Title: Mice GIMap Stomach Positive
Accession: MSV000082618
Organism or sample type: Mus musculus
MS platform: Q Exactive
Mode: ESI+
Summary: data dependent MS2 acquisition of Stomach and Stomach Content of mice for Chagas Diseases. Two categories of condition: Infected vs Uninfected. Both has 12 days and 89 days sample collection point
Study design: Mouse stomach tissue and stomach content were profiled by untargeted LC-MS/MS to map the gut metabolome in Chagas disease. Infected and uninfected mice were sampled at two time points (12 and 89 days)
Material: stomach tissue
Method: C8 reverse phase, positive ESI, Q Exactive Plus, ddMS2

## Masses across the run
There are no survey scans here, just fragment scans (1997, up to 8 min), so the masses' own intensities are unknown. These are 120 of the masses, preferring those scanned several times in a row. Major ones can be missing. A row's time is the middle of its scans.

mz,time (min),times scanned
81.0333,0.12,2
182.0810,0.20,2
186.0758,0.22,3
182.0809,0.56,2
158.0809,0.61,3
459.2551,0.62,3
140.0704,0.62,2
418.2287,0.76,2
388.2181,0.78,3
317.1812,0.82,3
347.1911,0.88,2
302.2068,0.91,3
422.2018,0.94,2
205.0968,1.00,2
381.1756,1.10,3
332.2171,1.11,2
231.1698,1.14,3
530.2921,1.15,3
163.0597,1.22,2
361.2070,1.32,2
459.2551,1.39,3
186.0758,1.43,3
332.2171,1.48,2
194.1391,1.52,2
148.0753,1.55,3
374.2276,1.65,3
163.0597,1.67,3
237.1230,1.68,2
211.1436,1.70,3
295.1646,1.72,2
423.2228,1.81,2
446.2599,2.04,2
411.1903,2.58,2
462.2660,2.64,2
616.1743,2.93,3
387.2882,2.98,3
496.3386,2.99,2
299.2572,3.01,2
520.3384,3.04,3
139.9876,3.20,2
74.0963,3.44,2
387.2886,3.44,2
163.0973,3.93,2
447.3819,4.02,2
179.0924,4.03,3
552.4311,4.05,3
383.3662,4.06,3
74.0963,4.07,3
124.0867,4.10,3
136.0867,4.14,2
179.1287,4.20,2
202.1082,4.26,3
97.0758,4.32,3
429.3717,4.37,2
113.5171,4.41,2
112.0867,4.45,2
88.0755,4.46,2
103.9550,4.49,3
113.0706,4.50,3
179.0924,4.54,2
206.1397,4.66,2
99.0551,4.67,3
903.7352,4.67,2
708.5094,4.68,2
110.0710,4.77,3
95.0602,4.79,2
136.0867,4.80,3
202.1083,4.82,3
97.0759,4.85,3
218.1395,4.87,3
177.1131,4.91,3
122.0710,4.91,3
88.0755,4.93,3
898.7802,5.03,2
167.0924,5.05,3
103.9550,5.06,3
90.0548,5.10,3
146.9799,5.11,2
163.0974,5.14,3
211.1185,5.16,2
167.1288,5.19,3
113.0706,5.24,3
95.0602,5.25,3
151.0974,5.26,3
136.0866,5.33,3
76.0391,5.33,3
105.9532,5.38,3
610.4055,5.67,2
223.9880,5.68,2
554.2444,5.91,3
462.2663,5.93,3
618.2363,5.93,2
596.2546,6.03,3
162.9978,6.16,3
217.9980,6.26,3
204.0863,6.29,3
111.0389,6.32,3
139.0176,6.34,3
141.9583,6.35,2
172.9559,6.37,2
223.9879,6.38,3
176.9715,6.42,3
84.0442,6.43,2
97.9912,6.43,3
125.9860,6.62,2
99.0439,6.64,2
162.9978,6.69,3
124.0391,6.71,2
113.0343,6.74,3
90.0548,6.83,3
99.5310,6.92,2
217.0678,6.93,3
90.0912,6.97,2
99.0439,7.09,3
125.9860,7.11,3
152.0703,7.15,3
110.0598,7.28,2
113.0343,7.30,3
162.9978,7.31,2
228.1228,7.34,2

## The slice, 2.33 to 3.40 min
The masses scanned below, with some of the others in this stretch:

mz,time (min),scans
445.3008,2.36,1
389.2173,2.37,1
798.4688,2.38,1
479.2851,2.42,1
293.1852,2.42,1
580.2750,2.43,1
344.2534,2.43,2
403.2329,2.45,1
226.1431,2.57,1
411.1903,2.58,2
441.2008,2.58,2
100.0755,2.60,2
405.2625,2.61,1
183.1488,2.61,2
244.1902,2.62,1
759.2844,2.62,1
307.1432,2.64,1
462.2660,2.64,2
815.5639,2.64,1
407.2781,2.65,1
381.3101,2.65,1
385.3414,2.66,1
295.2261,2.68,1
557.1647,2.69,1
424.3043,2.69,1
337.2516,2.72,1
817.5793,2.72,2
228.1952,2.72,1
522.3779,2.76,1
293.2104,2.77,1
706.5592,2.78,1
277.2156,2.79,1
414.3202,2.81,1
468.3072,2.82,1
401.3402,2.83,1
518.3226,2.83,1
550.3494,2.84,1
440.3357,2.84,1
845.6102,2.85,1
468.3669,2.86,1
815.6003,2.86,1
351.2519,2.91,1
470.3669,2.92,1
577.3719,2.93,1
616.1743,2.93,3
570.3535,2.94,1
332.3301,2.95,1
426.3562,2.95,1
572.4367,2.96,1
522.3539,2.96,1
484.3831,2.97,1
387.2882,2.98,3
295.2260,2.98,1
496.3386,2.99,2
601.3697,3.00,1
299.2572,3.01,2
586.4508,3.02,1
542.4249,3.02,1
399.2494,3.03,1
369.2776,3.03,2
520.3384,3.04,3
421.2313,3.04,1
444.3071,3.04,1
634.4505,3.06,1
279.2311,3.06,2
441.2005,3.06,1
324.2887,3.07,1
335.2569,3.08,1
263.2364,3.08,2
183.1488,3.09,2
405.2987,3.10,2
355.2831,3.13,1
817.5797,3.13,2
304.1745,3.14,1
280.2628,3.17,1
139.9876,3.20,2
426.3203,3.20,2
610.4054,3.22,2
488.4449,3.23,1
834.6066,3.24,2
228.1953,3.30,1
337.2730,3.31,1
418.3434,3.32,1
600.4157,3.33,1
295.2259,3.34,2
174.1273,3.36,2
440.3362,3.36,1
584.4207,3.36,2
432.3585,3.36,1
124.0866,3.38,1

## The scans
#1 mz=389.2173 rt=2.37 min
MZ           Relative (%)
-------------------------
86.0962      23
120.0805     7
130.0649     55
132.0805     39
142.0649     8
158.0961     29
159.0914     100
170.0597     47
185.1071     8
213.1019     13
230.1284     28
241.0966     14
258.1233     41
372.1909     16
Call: Tentatively CC(C)CC(NC(=O)C(C)NC(=O)C(N)Cc1c[nH]c2ccccc12)C(=O)O or a related isomer (C20H28N4O4, [M+H]+). Confidence 0.52.
Ranked candidates for C20H28N4O4 [M+H]+: CC(C)CC(NC(=O)C(C)NC(=O)C(N)Cc1c[nH]c2ccccc12)C(=O)O 15% | CCC(C)C(NC(=O)C(C)NC(=O)C(N)Cc1c[nH]c2ccccc12)C(=O)O 8% | other 77%
Peak formulas, by exact mass: 372.1909 C20H26N3O4+ loss of NH3 | 258.1233 C14H16N3O2+ | 241.0966 C14H13N2O2+ | 230.1284 C13H16N3O+ | 213.1019 C13H13N2O+ | 185.1071 C12H13N2+ | 170.0597 C11H8NO+ | 159.0914 C10H11N2+ | 158.0961 C11H12N+ | 142.0649 C10H8N+ | 132.0805 C9H10N+ | 130.0649 C9H8N+ | 120.0805 C8H10N+ | 86.0962 C5H12N+

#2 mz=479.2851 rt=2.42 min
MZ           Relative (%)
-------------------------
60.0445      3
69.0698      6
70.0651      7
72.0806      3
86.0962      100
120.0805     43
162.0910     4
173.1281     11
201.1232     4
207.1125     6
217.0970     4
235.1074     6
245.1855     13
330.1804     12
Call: Likely formula C24H38N4O6 ([M+H]+, ion C24H39N4O6+). Confidence 0.99.
Peak formulas, by exact mass: 330.1804 C18H24N3O3+ | 245.1855 C12H25N2O3+ | 235.1074 C12H15N2O3+ | 207.1125 C11H15N2O2+ | 173.1281 C8H17N2O2+ | 120.0805 C8H10N+ | 86.0962 C5H12N+ | 70.0651 C4H8N+ | 69.0698 C5H9+

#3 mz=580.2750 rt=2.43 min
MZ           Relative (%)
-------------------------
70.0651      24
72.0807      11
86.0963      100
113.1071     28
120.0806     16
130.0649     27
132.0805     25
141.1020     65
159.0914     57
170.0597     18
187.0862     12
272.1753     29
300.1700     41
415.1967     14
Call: Likely formula C30H37N5O7 ([M+H]+, ion C30H38N5O7+). Confidence 1.00.
Ranked candidates for C30H37N5O7 [M+H]+: CCC(C)C(N)C(=O)NC(Cc1c[nH]c2ccccc12)C(=O)NC(CC(=O)O)C(=O)NC(Cc1ccccc1)C(=O)O (in silico) 23% | other 77%
Peak formulas, by exact mass: 415.1967 C21H27N4O5+ | 300.1700 C17H22N3O2+ | 272.1753 C16H22N3O+ | 187.0862 C11H11N2O+ | 170.0597 C11H8NO+ | 159.0914 C10H11N2+ | 141.1020 C7H13N2O+ | 132.0805 C9H10N+ | 130.0649 C9H8N+ | 120.0806 C8H10N+ | 113.1071 C6H13N2+ | 86.0963 C5H12N+ | 72.0807 C4H10N+ | 70.0651 C4H8N+

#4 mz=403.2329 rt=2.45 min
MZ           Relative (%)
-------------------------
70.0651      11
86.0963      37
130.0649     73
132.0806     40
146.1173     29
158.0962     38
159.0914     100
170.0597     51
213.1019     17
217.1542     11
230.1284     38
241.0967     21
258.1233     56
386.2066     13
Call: Likely formula C21H30N4O4 ([M+H]+, ion C21H31N4O4+). Confidence 1.00.
Ranked candidates for C21H30N4O4 [M+H]+: COC(=O)C(CC(C)C)NC(=O)C(C)NC(=O)C(N)Cc1c[nH]c2ccccc12 43% | other 57%
Peak formulas, by exact mass: 386.2066 C21H28N3O4+ loss of NH3 | 258.1233 C14H16N3O2+ | 241.0967 C14H13N2O2+ | 230.1284 C13H16N3O+ | 217.1542 C10H21N2O3+ | 213.1019 C13H13N2O+ | 170.0597 C11H8NO+ | 159.0914 C10H11N2+ | 158.0962 C11H12N+ | 146.1173 C7H16NO2+ | 132.0806 C9H10N+ | 130.0649 C9H8N+ | 86.0963 C5H12N+ | 70.0651 C4H8N+

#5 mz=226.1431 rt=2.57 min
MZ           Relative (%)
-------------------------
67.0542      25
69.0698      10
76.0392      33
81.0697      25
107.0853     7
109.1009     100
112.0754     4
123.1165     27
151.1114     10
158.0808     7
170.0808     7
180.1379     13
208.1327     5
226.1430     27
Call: Composition C12H20NO3+; not identified further. Confidence 1.00.
Peak formulas, by exact mass: 226.1430 C12H20NO3+ (precursor) | 208.1327 C12H18NO2+ loss of H2O | 180.1379 C11H18NO+ loss of CH2O2 | 170.0808 C8H12NO3+ loss of C4H8 | 158.0808 C7H12NO3+ loss of C5H8 | 151.1114 C10H15O+ loss of C2H5NO2 | 123.1165 C9H15+ | 112.0754 C6H10NO+ | 109.1009 C8H13+ | 107.0853 C8H11+ | 81.0697 C6H9+ | 76.0392 C2H6NO2+ | 69.0698 C5H9+ | 67.0542 C5H7+

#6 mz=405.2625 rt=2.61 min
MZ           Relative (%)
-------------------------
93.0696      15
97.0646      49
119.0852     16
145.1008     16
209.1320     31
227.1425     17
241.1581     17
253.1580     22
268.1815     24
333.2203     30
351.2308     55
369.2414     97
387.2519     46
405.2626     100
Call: Likely formula C24H36O5 ([M+H]+, ion C24H37O5+). Confidence 0.82. Likely class: Steroids and steroid derivatives.
Ranked candidates for C24H36O5 [M+H]+: 12alpha-hydroxy-3,7-diketocholanic acid, CC(CCC(=O)O)C1CCC2C3C(=O)CC4CC(=O)CCC4(C)C3CC(O)C12C 15% | 3alpha,12alpha-Dihydroxy-6-oxo-5beta-chol-7-en-24-oic Acid, CC(CCC(=O)O)C1CCC2C3=CC(=O)C4CC(O)CCC4(C)C3CC(O)C21C 9% | 6,7-diketolithocholic acid, CC(CCC(=O)O)C1CCC2C3C(=O)C(=O)C4CC(O)CCC4(C)C3CCC12C 4% | 3alpha-Hydroxy-1,7-dioxo-5beta-cholan-24-oic Acid, CC(CCC(=O)O)C1CCC2C3C(=O)CC4CC(O)CC(=O)C4(C)C3CCC12C 4% | 2beta,3beta-Dihydroxy-6-oxo-5alpha-chol-7-en-24-oic acid, CC(CCC(=O)O)C1CCC2C3=CC(=O)C4CC(O)C(O)CC4(C)C3CCC21C 3% | other 65%
Peak formulas, by exact mass: 405.2626 C24H37O5+ (precursor) | 387.2519 C24H35O4+ loss of H2O | 369.2414 C24H33O3+ loss of 2 H2O | 351.2308 C24H31O2+ loss of 3 H2O | 333.2203 C24H29O+ | 268.1815 C19H24O+• | 241.1581 C17H21O+ | 227.1425 C16H19O+ | 209.1320 C16H17+ | 145.1008 C11H13+ | 119.0852 C9H11+ | 97.0646 C6H9O+ | 93.0696 C7H9+

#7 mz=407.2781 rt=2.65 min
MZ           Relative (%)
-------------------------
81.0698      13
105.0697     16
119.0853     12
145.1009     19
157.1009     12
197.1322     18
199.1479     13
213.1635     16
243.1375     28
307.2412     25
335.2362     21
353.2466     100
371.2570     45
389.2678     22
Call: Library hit: 3-alpha-7-beta-12-keto; C24H38O5; [M+H]+; C1CC(C(C)CCC(=O)O)C2(C)C(=O)CC3C(C(O)CC4CC(O)CCC43C)C12.
Peak formulas, by exact mass: 389.2678 C24H37O4+ loss of H2O | 371.2570 C24H35O3+ loss of 2 H2O | 353.2466 C24H33O2+ loss of 3 H2O | 335.2362 C24H31O+ | 307.2412 C23H31+ | 213.1635 C16H21+ | 199.1479 C15H19+ | 197.1322 C15H17+ | 157.1009 C12H13+ | 145.1009 C11H13+ | 119.0853 C9H11+ | 105.0697 C8H9+ | 81.0698 C6H9+

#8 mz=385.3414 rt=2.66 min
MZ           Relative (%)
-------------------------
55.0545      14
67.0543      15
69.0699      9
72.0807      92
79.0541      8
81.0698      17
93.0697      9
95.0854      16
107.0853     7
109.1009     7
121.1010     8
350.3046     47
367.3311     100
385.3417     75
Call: Likely formula C22H44N2O3 ([M+H]+, ion C22H45N2O3+). Confidence 0.99.
Peak formulas, by exact mass: 385.3417 C22H45N2O3+ (precursor) | 367.3311 C22H43N2O2+ loss of H2O | 350.3046 C22H40NO2+ loss of H2O + NH3 | 121.1010 C9H13+ | 109.1009 C8H13+ | 107.0853 C8H11+ | 95.0854 C7H11+ | 93.0697 C7H9+ | 81.0698 C6H9+ | 79.0541 C6H7+ | 72.0807 C4H10N+ | 69.0699 C5H9+ | 67.0543 C5H7+ | 55.0545 C4H7+

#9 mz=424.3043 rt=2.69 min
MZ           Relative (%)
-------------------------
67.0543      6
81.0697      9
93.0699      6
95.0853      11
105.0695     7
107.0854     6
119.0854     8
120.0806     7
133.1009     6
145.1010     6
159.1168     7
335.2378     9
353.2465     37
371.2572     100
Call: Appears at about the same time as scan 7, and together they fit one molecule, C24H38O5, as [M+H]+ there and [M+NH4]+ here. From this scan alone: Level 2: 3-Dehydrocholic acid | C24H38O5 | [M+NH4]+ | C1C(=O)CCC2(C)C1CC(O)C1C2CC(O)C2(C)C(C(C)CCC(=O)O)CCC12.
Peak formulas, by exact mass: 371.2572 C24H35O3+ loss of 2 H2O + NH3 | 353.2465 C24H33O2+ | 159.1168 C12H15+ | 145.1010 C11H13+ | 133.1009 C10H13+ | 119.0854 C9H11+ | 107.0854 C8H11+ | 105.0695 C8H9+ | 95.0853 C7H11+ | 93.0699 C7H9+ | 81.0697 C6H9+ | 67.0543 C5H7+

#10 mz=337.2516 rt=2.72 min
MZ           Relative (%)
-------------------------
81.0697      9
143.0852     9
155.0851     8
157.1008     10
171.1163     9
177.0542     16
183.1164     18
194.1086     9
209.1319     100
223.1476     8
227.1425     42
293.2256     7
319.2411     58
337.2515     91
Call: Tentative composition C24H33O+. May be an in-source fragment. Confidence 0.84.
Peak formulas, by exact mass: 337.2515 C24H33O+ (precursor) | 319.2411 C24H31+ loss of H2O | 293.2256 C22H29+ loss of C2H4O | 227.1425 C16H19O+ | 223.1476 C17H19+ | 209.1319 C16H17+ | 183.1164 C14H15+ | 171.1163 C13H15+ | 157.1008 C12H13+ | 155.0851 C12H11+ | 143.0852 C11H11+ | 81.0697 C6H9+

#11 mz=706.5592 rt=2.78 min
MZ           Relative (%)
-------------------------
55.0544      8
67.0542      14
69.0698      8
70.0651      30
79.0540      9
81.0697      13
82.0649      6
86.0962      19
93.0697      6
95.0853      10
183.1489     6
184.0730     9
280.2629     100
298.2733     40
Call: Tentative formulas, best first: C42H76NO7+, score 0.88. Top candidate: [M+H]+ of C42H75NO7. Under C42H76NO7+: assigned ions: 298.2733 C18H36NO2+, 280.2629 C18H34NO+, 95.0853 C7H11+, 93.0697 C7H9+, 86.0962 C5H12N+, 82.0649 C5H8N+, 81.0697 C6H9+, 79.0540 C6H7+, 70.0651 C4H8N+, 69.0698 C5H9+, 67.0542 C5H7+, 55.0544 C4H7+.

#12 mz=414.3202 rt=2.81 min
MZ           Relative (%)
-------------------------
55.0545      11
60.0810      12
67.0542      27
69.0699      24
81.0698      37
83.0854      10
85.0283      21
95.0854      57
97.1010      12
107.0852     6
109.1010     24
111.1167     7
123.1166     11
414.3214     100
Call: Composition C23H44NO5+; not identified further. Confidence 1.00.
Peak formulas, by exact mass: 414.3214 C23H44NO5+ (precursor) | 123.1166 C9H15+ | 111.1167 C8H15+ | 109.1010 C8H13+ | 107.0852 C8H11+ | 97.1010 C7H13+ | 95.0854 C7H11+ | 85.0283 C4H5O2+ | 83.0854 C6H11+ | 81.0698 C6H9+ | 69.0699 C5H9+ | 67.0542 C5H7+ | 60.0810 C3H10N+ | 55.0545 C4H7+

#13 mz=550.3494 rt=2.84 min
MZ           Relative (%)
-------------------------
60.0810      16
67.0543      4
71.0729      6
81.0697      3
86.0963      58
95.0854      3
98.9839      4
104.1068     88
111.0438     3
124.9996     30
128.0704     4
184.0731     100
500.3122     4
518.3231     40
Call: Composition C27H53NO8P+; not identified further. Confidence 0.99. Likely class: Glycerophospholipids.
Peak formulas, by exact mass: 518.3231 C26H49NO7P+ loss of CH4O | 500.3122 C26H47NO6P+ | 184.0731 C5H15NO4P+ | 124.9996 C2H6O4P+ | 104.1068 C5H14NO+ | 86.0963 C5H12N+ | 60.0810 C3H10N+

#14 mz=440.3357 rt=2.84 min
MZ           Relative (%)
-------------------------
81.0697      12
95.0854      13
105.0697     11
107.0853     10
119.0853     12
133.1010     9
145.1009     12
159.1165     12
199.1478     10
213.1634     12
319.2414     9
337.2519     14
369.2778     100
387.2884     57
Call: Cholic Acid, Methyl Ester, COC(=O)CCC(C)C1CCC2C3C(O)CC4CC(O)CCC4(C)C3CC(O)C12C or a close isomer (C25H42O5, [M+NH4]+). Confidence 0.93.
Ranked candidates for C25H42O5 [M+NH4]+: Cholic Acid, Methyl Ester, COC(=O)CCC(C)C1CCC2C3C(O)CC4CC(O)CCC4(C)C3CC(O)C12C 28% | CC(CC(C)C1CCC2C3C(O)CC4CC(O)CCC4(C)C3CC(O)C12C)C(=O)O 6% | COC(=O)CCC(C)C1CC(O)C2C3C(O)CC4CC(O)CCC4(C)C3CCC12C 3% | other 63%
Peak formulas, by exact mass: 387.2884 C25H39O3+ loss of 2 H2O + NH3 | 369.2778 C25H37O2+ | 337.2519 C24H33O+ | 213.1634 C16H21+ | 199.1478 C15H19+ | 159.1165 C12H15+ | 145.1009 C11H13+ | 133.1010 C10H13+ | 119.0853 C9H11+ | 107.0853 C8H11+ | 105.0697 C8H9+ | 95.0854 C7H11+ | 81.0697 C6H9+

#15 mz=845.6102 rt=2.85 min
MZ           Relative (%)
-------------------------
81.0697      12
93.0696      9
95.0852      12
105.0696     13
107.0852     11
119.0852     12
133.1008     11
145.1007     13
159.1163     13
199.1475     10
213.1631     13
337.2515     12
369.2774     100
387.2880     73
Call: Comes out with scan 14, and the two masses fit one molecule, C25H42O5, as [M+NH4]+ there and [2M+H]+ here. So this ion is probably C50H85O10+.
Peak formulas, by exact mass: 387.2880 C25H39O3+ | 369.2774 C25H37O2+ | 337.2515 C24H33O+ | 213.1631 C16H21+ | 199.1475 C15H19+ | 159.1163 C12H15+ | 145.1007 C11H13+ | 133.1008 C10H13+ | 119.0852 C9H11+ | 107.0852 C8H11+ | 105.0696 C8H9+ | 95.0852 C7H11+ | 93.0696 C7H9+ | 81.0697 C6H9+

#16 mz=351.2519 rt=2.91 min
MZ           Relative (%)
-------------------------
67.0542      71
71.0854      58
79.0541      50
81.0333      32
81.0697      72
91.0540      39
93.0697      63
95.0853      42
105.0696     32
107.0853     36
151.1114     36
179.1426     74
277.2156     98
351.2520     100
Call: Composition C21H35O4+; not identified further. Confidence 1.00.
Peak formulas, by exact mass: 351.2520 C21H35O4+ (precursor) | 277.2156 C18H29O2+ loss of C3H6O2 | 179.1426 C12H19O+ | 151.1114 C10H15O+ | 107.0853 C8H11+ | 105.0696 C8H9+ | 95.0853 C7H11+ | 93.0697 C7H9+ | 91.0540 C7H7+ | 81.0697 C6H9+ | 81.0333 C5H5O+ | 79.0541 C6H7+ | 71.0854 C5H11+ | 67.0542 C5H7+

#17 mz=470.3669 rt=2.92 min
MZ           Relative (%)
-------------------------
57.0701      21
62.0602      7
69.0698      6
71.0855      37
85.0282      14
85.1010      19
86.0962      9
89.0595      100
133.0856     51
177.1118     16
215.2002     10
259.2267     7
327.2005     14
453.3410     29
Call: Likely formula C23H48O8 ([M+NH4]+, ion C23H52NO8+). Confidence 0.98.
Ranked candidates for C23H48O8 [M+NH4]+: CCCCCCCCCOCCOCCOCCOCCOCCOCCOCCO 46% | other 54%
Peak formulas, by exact mass: 453.3410 C23H49O8+ loss of NH3 | 327.2005 C14H31O8+ | 215.2002 C13H27O2+ | 177.1118 C8H17O4+ | 133.0856 C6H13O3+ | 89.0595 C4H9O2+ | 85.1010 C6H13+ | 85.0282 C4H5O2+ | 71.0855 C5H11+ | 69.0698 C5H9+ | 57.0701 C4H9+

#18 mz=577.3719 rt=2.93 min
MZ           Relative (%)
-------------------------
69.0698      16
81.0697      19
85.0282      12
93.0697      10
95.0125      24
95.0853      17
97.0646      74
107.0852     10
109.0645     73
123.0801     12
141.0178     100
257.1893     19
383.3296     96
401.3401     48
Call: Likely formula C33H52O8 ([M+H]+, ion C33H53O8+). Confidence 0.94. Likely class: Steroids and steroid derivatives.
Peak formulas, by exact mass: 401.3401 C27H45O2+ | 383.3296 C27H43O+ | 257.1893 C18H25O+ | 141.0178 C6H5O4+ | 123.0801 C8H11O+ | 109.0645 C7H9O+ | 107.0852 C8H11+ | 97.0646 C6H9O+ | 95.0853 C7H11+ | 95.0125 C5H3O2+ | 93.0697 C7H9+ | 85.0282 C4H5O2+ | 81.0697 C6H9+ | 69.0698 C5H9+

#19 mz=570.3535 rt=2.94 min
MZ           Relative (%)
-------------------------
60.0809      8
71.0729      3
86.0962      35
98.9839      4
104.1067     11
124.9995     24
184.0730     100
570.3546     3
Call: Lipid: LPC 22:5 (C30H52NO7P, [M+H]+). The chain is known only by its carbons and double bonds.
Peak formulas, by exact mass: 570.3546 C30H53NO7P+ (precursor) | 184.0730 C5H15NO4P+ | 124.9995 C2H6O4P+ | 104.1067 C5H14NO+ | 86.0962 C5H12N+ | 60.0809 C3H10N+

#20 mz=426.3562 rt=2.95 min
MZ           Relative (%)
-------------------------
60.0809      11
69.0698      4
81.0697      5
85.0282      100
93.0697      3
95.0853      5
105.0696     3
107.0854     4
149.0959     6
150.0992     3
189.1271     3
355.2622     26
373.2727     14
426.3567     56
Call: CAR 18:1, C25H47NO4, [M+H]+; acylcarnitine by its class-specific fragments.
Peak formulas, by exact mass: 426.3567 C25H48NO4+ (precursor) | 149.0959 C10H13O+ | 95.0853 C7H11+ | 85.0282 C4H5O2+ | 81.0697 C6H9+ | 60.0809 C3H10N+

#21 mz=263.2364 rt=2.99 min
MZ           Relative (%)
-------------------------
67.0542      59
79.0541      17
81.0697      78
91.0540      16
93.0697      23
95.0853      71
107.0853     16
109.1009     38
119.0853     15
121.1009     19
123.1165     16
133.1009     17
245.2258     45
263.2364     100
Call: Composition C18H31O+; not identified further. Confidence 1.00.
Peak formulas, by exact mass: 263.2364 C18H31O+ (precursor) | 245.2258 C18H29+ loss of H2O | 133.1009 C10H13+ | 123.1165 C9H15+ | 121.1009 C9H13+ | 119.0853 C9H11+ | 109.1009 C8H13+ | 107.0853 C8H11+ | 95.0853 C7H11+ | 93.0697 C7H9+ | 91.0540 C7H7+ | 81.0697 C6H9+ | 79.0541 C6H7+ | 67.0542 C5H7+

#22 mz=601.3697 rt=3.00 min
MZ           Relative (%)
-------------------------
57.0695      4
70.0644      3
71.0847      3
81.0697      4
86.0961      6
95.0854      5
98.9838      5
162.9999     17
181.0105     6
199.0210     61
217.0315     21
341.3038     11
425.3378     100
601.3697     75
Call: Likely formula C33H54O8 ([M+Na]+, ion C33H54NaO8+). Confidence 0.88.
Ranked candidates for C33H54O8 [M+Na]+: CC(C)CC(=O)CC(C)C1CCC2C3CCC4CC(OC5OC(C(=O)O)C(O)C(O)C5O)CCC4(C)C3CCC12C 15% | other 85%
Peak formulas, by exact mass: 601.3697 C33H54NaO8+ (precursor) | 425.3378 C27H46NaO2+ | 341.3038 C21H41O3+ | 217.0315 C6H10NaO7+ | 199.0210 C6H8NaO6+ | 181.0105 C6H6NaO5+ | 162.9999 C6H4NaO4+ | 95.0854 C7H11+ | 57.0695 C4H9+

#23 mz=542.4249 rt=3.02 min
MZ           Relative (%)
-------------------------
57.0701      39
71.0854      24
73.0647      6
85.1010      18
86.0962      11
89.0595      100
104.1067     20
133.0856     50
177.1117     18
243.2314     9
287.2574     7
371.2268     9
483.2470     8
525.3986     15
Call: Composition C27H60NO9+; not identified further. Confidence 1.00.
Peak formulas, by exact mass: 525.3986 C27H57O9+ loss of NH3 | 371.2268 C16H35O9+ | 287.2574 C17H35O3+ | 243.2314 C15H31O2+ | 177.1117 C8H17O4+ | 133.0856 C6H13O3+ | 89.0595 C4H9O2+ | 85.1010 C6H13+ | 73.0647 C4H9O+ | 71.0854 C5H11+ | 57.0701 C4H9+

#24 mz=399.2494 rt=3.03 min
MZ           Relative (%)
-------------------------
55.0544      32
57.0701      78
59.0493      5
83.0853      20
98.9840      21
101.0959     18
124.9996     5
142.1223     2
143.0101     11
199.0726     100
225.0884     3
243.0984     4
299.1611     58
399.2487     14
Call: Level 2: Tri(butoxyethyl)phosphate | C18H39O7P | [M+H]+ | CCCCOCCOP(=O)(OCCOCCCC)OCCOCCCC.
Peak formulas, by exact mass: 399.2487 C18H40O7P+ (precursor) | 299.1611 C12H28O6P+ | 243.0984 C8H20O6P+ | 225.0884 C8H18O5P+ | 199.0726 C6H16O5P+ | 143.0101 C2H8O5P+ | 124.9996 C2H6O4P+ | 101.0959 C6H13O+ | 98.9840 H4O4P+ | 83.0853 C6H11+ | 59.0493 C3H7O+ | 57.0701 C4H9+ | 55.0544 C4H7+

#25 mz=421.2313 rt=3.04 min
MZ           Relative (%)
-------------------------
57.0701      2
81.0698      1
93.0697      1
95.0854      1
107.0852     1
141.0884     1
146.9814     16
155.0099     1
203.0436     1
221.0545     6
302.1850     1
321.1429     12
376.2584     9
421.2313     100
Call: Comes out with scan 24, and together they fit one molecule, C18H39O7P, as [M+H]+ there and [M+Na]+ here. Level 2: Tri(butoxyethyl)phosphate | C18H39O7P | [M+Na]+ | CCCCOCCOP(=O)(OCCOCCCC)OCCOCCCC.
Peak formulas, by exact mass: 421.2313 C18H39NaO7P+ (precursor) | 321.1429 C12H27NaO6P+ | 221.0545 C6H15NaO5P+ | 203.0436 C6H13NaO4P+ | 146.9814 C2H5NaO4P+ | 141.0884 C6H14NaO2+

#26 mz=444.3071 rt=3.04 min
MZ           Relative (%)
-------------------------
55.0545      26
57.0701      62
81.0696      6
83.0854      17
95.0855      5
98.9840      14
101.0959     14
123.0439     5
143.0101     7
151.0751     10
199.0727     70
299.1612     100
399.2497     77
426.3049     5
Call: Likely formula C20H43O7P ([M+NH4]+, ion C20H47NO7P+). Confidence 0.86.
Peak formulas, by exact mass: 399.2497 C18H40O7P+ loss of C2H7N | 299.1612 C12H28O6P+ | 199.0727 C6H16O5P+ | 151.0751 C9H11O2+ | 143.0101 C2H8O5P+ | 123.0439 C7H7O2+ | 101.0959 C6H13O+ | 98.9840 H4O4P+ | 95.0855 C7H11+ | 83.0854 C6H11+ | 81.0696 C6H9+ | 57.0701 C4H9+ | 55.0545 C4H7+

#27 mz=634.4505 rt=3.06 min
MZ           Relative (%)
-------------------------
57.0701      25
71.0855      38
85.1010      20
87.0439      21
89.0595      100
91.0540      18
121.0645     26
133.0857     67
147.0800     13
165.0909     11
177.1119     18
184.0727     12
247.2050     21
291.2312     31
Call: Composition C33H64NO10+; not identified further. Confidence 1.00.
Peak formulas, by exact mass: 291.2312 C19H31O2+ | 247.2050 C17H27O+ | 177.1119 C8H17O4+ | 165.0909 C10H13O2+ | 147.0800 C10H11O+ | 133.0857 C6H13O3+ | 121.0645 C8H9O+ | 91.0540 C7H7+ | 89.0595 C4H9O2+ | 87.0439 C4H7O2+ | 85.1010 C6H13+ | 71.0855 C5H11+ | 57.0701 C4H9+

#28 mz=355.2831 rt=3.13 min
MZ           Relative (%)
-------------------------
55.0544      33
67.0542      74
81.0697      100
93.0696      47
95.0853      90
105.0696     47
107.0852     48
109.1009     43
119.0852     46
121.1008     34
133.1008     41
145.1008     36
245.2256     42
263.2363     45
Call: Composition C21H39O4+; not identified further. Confidence 1.00.
Peak formulas, by exact mass: 263.2363 C18H31O+ loss of C3H8O3 | 245.2256 C18H29+ | 145.1008 C11H13+ | 133.1008 C10H13+ | 121.1008 C9H13+ | 119.0852 C9H11+ | 109.1009 C8H13+ | 107.0852 C8H11+ | 105.0696 C8H9+ | 95.0853 C7H11+ | 93.0696 C7H9+ | 81.0697 C6H9+ | 67.0542 C5H7+ | 55.0544 C4H7+

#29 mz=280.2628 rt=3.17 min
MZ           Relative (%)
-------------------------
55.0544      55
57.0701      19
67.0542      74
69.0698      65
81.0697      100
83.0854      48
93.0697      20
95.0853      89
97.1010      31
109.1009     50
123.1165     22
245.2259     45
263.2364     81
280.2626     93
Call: Tentatively the lipid FA 18:2 amide (C18H33NO, [M+H]+). Confidence 0.66.
Peak formulas, by exact mass: 280.2626 C18H34NO+ (precursor) | 263.2364 C18H31O+ loss of NH3 | 245.2259 C18H29+ loss of H2O + NH3 | 123.1165 C9H15+ | 109.1009 C8H13+ | 97.1010 C7H13+ | 95.0853 C7H11+ | 93.0697 C7H9+ | 83.0854 C6H11+ | 81.0697 C6H9+ | 69.0698 C5H9+ | 67.0542 C5H7+ | 57.0701 C4H9+ | 55.0544 C4H7+

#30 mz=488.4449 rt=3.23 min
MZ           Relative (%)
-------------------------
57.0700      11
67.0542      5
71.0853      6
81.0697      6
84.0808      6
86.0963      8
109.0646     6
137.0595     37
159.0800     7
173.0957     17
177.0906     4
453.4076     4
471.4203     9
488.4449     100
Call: The ion is best explained as C32H58NO2+.
Peak formulas, by exact mass: 488.4449 C32H58NO2+ (precursor) | 471.4203 C32H55O2+ loss of NH3 | 453.4076 C32H53O+ loss of H2O + NH3 | 177.0906 C11H13O2+ | 173.0957 C12H13O+ | 159.0800 C11H11O+ | 137.0595 C8H9O2+ | 109.0646 C7H9O+ | 86.0963 C5H12N+ | 84.0808 C5H10N+ | 81.0697 C6H9+ | 71.0853 C5H11+ | 67.0542 C5H7+ | 57.0700 C4H9+

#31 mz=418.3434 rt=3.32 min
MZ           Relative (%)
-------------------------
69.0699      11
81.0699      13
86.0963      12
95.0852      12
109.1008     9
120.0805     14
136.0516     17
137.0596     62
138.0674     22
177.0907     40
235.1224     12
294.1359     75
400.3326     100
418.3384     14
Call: Neutral losses: H2O to 400.3326. Small ions: 137.0596 C8H9O2+, 120.0805 C8H10N+, 109.1008 C8H13+, 95.0852 C7H11+, 86.0963 C5H12N+, 81.0699 C6H9+, 69.0699 C5H9+.

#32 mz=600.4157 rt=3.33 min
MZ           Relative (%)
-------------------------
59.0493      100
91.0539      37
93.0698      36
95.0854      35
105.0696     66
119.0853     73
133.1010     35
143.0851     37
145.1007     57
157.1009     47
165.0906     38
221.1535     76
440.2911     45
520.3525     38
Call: Small ions: 157.1009 C12H13+, 145.1007 C11H13+, 143.0851 C11H11+, 133.1010 C10H13+, 119.0853 C9H11+, 105.0696 C8H9+, 95.0854 C7H11+, 93.0698 C7H9+, 91.0539 C7H7+, 59.0493 C3H7O+. Possible markers: 91.0539 (benzyl or tropylium). Tentative formulas, best first: C36H59NO4P+, score 0.26.

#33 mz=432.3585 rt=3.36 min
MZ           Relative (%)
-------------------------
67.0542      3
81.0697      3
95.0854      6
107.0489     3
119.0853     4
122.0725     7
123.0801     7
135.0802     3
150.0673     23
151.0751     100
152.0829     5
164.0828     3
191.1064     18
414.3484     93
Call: Neutral losses: H2O to 414.3484. Tentative formulas, best first: C26H46N3O2+, score 0.62. Top candidate: [M+H]+ of C26H45N3O2. Under C26H46N3O2+: assigned product ions: 414.3484 C26H44N3O+, 191.1064 C12H15O2+, 151.0751 C9H11O2+, 123.0801 C8H11O+, 119.0853 C9H11+, 95.0854 C7H11+.

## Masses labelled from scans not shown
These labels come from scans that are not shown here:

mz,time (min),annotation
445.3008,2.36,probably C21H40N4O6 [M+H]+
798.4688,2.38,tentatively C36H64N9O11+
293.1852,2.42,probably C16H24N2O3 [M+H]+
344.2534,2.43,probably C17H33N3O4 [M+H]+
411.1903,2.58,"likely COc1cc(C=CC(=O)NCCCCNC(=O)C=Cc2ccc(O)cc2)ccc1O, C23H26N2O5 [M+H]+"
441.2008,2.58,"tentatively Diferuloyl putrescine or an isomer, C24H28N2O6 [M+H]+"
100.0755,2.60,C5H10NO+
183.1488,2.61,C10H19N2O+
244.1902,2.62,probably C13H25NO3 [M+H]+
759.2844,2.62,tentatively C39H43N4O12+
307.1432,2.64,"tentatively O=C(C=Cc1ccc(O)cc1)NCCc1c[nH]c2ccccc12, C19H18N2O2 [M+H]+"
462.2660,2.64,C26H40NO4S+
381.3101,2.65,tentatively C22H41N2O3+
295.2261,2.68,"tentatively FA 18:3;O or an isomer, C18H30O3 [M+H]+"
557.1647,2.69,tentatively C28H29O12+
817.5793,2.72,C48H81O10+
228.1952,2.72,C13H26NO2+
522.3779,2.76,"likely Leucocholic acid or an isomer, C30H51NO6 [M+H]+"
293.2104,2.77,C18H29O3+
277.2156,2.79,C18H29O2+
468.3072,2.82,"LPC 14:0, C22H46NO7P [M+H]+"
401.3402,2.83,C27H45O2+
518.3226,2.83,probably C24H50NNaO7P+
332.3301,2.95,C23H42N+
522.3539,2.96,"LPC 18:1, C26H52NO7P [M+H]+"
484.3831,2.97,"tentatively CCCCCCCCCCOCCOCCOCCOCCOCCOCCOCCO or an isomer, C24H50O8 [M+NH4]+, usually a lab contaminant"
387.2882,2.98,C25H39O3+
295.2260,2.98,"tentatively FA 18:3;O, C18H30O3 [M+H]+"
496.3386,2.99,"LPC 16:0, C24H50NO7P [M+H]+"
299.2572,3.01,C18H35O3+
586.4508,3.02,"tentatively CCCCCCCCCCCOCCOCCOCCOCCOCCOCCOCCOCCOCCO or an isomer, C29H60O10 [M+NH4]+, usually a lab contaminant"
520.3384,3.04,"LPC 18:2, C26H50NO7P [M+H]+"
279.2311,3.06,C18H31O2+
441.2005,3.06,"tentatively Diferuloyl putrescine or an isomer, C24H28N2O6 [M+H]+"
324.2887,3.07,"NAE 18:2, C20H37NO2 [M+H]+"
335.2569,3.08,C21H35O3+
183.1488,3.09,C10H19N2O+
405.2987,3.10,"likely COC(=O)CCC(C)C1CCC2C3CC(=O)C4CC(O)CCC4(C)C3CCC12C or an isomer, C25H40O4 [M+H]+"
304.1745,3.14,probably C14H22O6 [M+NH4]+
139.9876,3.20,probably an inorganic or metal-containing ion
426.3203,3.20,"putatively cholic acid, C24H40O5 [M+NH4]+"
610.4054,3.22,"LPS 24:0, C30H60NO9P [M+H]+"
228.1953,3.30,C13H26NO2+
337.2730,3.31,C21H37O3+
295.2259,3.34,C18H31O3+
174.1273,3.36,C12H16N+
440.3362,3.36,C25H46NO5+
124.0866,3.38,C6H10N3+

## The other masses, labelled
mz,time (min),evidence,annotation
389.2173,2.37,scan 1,"tentatively CC(C)CC(NC(=O)C(C)NC(=O)C(N)Cc1c[nH]c2ccccc12)C(=O)O or an isomer, C20H28N4O4 [M+H]+"
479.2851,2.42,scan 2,probably C24H38N4O6 [M+H]+
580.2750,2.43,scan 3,probably C30H37N5O7 [M+H]+
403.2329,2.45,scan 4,probably C21H30N4O4 [M+H]+
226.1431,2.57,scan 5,C12H20NO3+
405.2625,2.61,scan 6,probably C24H36O5 [M+H]+
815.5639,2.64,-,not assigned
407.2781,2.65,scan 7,"putatively 3-alpha-7-beta-12-keto, C24H38O5 [M+H]+"
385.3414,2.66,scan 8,probably C22H44N2O3 [M+H]+
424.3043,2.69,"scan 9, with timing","putatively 3-Dehydrocholic acid, C24H38O5 [M+NH4]+, though it may just be [M+NH4]+ of the molecule that gives 407.2781 (putatively 3-alpha-7-beta-12-keto)"
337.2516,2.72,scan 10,tentatively C24H33O+
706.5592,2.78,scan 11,not assigned
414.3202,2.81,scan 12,C23H44NO5+
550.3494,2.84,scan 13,C27H53NO8P+
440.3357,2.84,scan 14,"Cholic Acid, Methyl Ester or an isomer, C25H42O5 [M+NH4]+"
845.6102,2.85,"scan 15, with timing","probably [2M+H]+ of the molecule that gives 440.3357 (Cholic Acid, Methyl Ester or an isomer)"
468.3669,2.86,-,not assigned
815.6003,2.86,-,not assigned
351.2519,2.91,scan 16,C21H35O4+
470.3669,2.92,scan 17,probably C23H48O8 [M+NH4]+
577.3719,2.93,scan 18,probably C33H52O8 [M+H]+
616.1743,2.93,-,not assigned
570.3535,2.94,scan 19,"LPC 22:5, C30H52NO7P [M+H]+"
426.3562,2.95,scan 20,"CAR 18:1, C25H47NO4 [M+H]+"
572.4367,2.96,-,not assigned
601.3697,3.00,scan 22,probably C33H54O8 [M+Na]+
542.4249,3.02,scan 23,C27H60NO9+
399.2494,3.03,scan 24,"putatively Tri(butoxyethyl)phosphate, C18H39O7P [M+H]+, usually a lab contaminant"
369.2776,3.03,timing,probably [M+H-2H2O]+ of the molecule that gives 405.2987 (C25H40O4)
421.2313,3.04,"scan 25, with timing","probably [M+Na]+ of the molecule that gives 399.2494 (putatively Tri(butoxyethyl)phosphate), usually a lab contaminant"
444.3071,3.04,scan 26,probably C20H43O7P [M+NH4]+
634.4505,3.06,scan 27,C33H64NO10+
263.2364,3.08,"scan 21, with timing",probably [M+H-NH3]+ of the molecule that gives 280.2628 (tentatively FA 18:2 amide)
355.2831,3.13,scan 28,C21H39O4+
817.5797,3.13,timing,probably [2M+H]+ of the molecule that gives 426.3203 (putatively cholic acid)
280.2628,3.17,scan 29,"tentatively FA 18:2 amide, C18H33NO [M+H]+"
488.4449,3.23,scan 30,C32H58NO2+
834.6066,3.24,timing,probably [2M+NH4]+ of the molecule that gives 426.3203 (putatively cholic acid)
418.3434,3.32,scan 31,not assigned
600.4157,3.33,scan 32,not assigned
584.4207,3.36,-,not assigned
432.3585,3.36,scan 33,not assigned

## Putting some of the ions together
- At 2.84 min, 2 masses probably come from one molecule, Cholic Acid, Methyl Ester or an isomer (C25H42O5): 440.3357 [M+NH4]+ and 845.6102 [2M+H]+.
- At 3.03 min, 2 masses probably come from one molecule, putatively Tri(butoxyethyl)phosphate (C18H39O7P), usually a lab contaminant: 399.2494 [M+H]+ and 421.2313 [M+Na]+.
- At 3.10 min, 2 masses probably come from one molecule, likely COC(=O)CCC(C)C1CCC2C3CC(=O)C4CC(O)CCC4(C)C3CCC12C or an isomer (C25H40O4): 405.2987 [M+H]+ and 369.2776 [M+H-2H2O]+.
- At 3.17 min, 2 masses probably come from one molecule, tentatively FA 18:2 amide (C18H33NO): 280.2628 [M+H]+ and 263.2364 [M+H-NH3]+.
- At 3.20 min, 3 masses probably come from one molecule, putatively cholic acid (C24H40O5): 426.3203 [M+NH4]+, 817.5797 [2M+H]+ and 834.6066 [2M+NH4]+.